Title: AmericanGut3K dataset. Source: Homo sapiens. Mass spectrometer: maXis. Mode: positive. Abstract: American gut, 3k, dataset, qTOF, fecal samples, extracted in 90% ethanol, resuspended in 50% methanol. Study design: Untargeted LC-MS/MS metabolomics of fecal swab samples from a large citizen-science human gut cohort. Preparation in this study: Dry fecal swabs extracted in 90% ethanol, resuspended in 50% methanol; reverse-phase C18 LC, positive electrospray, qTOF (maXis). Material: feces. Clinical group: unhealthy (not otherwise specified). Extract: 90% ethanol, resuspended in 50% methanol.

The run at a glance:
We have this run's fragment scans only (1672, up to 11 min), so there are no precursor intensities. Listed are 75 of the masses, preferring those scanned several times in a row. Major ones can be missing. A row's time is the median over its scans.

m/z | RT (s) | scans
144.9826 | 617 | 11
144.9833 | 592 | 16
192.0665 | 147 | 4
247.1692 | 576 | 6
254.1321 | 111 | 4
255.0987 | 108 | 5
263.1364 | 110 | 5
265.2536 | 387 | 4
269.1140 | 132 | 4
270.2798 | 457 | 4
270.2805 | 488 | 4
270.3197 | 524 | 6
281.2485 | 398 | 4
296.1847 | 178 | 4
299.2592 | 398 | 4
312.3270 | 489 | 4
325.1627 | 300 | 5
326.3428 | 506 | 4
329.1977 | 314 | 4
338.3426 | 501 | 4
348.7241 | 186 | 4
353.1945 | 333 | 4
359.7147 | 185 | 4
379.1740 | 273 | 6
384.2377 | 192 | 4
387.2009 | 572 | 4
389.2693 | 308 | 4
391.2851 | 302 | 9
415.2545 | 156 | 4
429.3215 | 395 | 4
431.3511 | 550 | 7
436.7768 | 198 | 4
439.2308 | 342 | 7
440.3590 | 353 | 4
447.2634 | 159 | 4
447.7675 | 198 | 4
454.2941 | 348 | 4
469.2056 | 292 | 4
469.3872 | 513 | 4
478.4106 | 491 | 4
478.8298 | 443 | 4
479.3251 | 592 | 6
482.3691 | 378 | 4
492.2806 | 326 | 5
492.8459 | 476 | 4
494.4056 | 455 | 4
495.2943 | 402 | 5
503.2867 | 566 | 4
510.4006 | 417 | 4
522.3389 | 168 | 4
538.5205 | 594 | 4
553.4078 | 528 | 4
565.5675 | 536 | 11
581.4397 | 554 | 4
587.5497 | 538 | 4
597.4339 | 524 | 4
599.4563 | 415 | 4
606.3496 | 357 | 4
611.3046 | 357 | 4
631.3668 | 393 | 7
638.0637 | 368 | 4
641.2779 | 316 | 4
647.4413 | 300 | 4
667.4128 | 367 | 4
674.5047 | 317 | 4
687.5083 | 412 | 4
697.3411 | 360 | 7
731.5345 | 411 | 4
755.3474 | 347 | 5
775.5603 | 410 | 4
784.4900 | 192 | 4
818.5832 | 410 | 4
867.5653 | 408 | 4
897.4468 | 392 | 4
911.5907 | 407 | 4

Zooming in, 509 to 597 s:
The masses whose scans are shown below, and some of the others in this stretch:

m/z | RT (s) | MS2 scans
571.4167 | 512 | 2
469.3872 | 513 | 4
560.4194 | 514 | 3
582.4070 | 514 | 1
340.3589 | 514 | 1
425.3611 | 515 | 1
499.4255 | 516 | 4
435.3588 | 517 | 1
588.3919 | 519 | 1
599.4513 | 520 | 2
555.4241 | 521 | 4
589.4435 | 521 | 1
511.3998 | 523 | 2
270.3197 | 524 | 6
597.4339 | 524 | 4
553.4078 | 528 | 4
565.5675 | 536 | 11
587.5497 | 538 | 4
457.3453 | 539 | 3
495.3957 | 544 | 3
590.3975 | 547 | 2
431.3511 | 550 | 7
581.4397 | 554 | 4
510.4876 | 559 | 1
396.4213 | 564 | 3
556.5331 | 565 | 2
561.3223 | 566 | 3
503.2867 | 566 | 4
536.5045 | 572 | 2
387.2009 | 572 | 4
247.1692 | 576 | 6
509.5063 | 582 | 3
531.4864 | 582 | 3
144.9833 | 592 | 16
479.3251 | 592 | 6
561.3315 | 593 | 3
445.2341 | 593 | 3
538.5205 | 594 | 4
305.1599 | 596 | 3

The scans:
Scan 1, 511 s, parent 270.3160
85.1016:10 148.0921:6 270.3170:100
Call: The ion is C18H40N+. Likely class: Organonitrogen compounds. A better scan would help confirm this.

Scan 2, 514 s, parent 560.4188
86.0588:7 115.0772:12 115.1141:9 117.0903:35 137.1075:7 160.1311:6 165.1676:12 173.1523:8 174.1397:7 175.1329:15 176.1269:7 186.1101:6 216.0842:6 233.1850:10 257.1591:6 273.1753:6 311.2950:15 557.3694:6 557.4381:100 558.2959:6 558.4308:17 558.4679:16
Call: By mass alone: 137.1075 C8H13N2+, 86.0588 C4H8NO+.

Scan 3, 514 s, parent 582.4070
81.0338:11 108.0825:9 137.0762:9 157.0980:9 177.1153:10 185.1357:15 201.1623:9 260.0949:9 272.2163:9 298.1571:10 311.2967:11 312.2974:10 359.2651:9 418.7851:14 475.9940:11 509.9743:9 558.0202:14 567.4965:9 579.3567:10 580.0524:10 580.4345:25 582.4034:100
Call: By mass alone: 81.0338 C5H5O+.

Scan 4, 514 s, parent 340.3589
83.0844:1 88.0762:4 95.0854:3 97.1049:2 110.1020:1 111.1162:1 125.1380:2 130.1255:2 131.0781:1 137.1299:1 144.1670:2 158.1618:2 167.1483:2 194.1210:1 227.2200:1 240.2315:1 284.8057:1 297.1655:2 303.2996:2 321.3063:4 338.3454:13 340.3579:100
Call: The ion is C22H46NO+. A better scan would help confirm this.

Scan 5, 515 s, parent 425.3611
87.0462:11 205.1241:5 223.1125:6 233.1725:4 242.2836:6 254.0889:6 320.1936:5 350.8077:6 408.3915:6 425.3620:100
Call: Best ion formula, uncertain: C26H49O4+. A better scan would help confirm this.

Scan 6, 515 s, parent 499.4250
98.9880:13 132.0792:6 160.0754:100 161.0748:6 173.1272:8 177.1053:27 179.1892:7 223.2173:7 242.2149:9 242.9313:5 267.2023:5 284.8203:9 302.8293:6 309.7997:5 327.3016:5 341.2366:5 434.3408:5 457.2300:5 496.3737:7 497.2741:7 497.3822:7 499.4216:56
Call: Assigned ions: 173.1272 C8H17N2O2+, 160.0754 C10H10NO+. [M+H]+ of C32H54N2O2; probably N-behenoyl-5-hydroxytryptamide, CCCCCCCCCCCCCCCCCCCCCC(=O)NCCc1c[nH]c2ccc(O)cc12 or a near isomer.
Structure candidates for C32H54N2O2 [M+H]+, most likely first: N-behenoyl-5-hydroxytryptamide, CCCCCCCCCCCCCCCCCCCCCC(=O)NCCc1c[nH]c2ccc(O)cc12, p=43%; other, p=57%

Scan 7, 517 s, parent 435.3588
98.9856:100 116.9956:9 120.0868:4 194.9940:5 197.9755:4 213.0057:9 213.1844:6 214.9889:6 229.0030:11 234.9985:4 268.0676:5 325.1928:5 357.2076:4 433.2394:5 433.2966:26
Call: The ion is C24H52O4P+. A better scan would help confirm this.

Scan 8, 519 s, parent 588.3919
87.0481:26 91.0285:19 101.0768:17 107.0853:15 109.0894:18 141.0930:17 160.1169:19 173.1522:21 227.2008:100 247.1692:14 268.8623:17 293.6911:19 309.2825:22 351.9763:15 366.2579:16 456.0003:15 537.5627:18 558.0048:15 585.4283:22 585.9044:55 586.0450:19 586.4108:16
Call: By mass alone: 107.0853 C8H11+, 91.0285 C5H3N2+.

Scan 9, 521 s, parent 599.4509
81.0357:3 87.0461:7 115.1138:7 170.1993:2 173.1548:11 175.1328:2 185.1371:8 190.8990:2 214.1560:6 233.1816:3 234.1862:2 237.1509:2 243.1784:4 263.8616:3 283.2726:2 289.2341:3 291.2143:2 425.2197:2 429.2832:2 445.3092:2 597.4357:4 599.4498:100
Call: Best ion formula, uncertain: C34H63O8+. A better scan would help confirm this.

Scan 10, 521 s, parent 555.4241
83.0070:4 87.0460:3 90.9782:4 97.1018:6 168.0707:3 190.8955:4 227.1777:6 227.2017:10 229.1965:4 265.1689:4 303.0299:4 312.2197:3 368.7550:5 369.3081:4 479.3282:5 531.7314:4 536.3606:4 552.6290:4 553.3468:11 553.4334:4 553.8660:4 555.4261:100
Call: The ion is C30H60NaO7+. A better scan would help confirm this.

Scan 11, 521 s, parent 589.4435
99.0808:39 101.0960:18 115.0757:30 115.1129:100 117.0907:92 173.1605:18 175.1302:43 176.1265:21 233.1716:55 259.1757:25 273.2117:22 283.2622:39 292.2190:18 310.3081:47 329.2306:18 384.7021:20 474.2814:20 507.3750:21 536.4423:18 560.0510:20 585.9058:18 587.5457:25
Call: Best ion formula, uncertain: C36H61O6+. A better scan would help confirm this.

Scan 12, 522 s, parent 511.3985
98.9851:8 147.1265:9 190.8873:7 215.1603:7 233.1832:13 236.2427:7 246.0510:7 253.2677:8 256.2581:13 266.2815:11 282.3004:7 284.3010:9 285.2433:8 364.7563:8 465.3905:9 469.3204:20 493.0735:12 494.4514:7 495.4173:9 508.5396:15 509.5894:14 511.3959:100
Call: Best ion formula, uncertain: C28H56NaO6+. A better scan would help confirm this.

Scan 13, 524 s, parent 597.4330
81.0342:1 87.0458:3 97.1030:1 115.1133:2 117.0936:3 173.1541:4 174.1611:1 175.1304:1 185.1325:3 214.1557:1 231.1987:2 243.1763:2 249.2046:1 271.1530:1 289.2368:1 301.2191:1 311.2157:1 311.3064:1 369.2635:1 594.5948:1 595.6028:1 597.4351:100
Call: Best ion formula, uncertain: C32H62NaO8+. Another ion of the same compound would help confirm this.

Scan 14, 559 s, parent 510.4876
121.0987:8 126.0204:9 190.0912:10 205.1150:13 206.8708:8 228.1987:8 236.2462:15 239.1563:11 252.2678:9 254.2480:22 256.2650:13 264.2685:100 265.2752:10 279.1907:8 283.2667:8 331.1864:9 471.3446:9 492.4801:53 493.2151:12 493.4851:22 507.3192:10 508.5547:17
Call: ceramide; Cer 18:1;O2/14:0; C32H63NO3; [M+H]+.

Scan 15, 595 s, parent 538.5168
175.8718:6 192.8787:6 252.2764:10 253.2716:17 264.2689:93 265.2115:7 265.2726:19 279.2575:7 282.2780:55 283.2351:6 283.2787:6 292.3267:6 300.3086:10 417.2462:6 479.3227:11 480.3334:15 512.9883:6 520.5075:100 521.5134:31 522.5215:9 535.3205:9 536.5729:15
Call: Cer 18:1;O2/16:0, C34H67NO3, [M+H]+; ceramide by its class-specific fragments.

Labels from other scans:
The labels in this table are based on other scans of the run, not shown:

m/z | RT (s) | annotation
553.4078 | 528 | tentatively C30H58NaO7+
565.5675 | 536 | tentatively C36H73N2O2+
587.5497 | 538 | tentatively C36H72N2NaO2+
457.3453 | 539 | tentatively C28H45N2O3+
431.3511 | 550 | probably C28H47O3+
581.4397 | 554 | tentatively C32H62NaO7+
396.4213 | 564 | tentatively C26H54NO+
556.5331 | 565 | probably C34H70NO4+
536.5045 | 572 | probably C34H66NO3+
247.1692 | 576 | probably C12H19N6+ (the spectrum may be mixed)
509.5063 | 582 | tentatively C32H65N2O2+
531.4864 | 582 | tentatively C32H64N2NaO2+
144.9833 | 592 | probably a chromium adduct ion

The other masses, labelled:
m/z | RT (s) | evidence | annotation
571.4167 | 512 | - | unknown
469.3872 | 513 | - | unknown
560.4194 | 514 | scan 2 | unknown
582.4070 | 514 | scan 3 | unknown
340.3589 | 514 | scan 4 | probably C22H46NO+
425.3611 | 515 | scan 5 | tentatively C26H49O4+
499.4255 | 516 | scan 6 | likely N-behenoyl-5-hydroxytryptamide or an isomer, C32H54N2O2 [M+H]+
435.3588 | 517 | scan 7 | probably C24H52O4P+
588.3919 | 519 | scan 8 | unknown
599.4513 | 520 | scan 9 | tentatively C34H63O8+
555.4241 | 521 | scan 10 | probably C30H60NaO7+
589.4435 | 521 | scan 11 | tentatively C36H61O6+
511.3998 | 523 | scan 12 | tentatively C28H56NaO6+
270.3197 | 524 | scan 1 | probably C18H40N+
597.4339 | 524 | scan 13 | tentatively C32H62NaO8+
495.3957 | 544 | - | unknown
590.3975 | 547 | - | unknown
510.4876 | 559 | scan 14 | Cer 18:1;O2/14:0, C32H63NO3 [M+H]+
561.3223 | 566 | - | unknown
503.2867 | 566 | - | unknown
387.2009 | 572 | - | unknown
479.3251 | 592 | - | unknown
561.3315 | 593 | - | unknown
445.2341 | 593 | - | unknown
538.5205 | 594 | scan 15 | Cer 18:1;O2/16:0, C34H67NO3 [M+H]+
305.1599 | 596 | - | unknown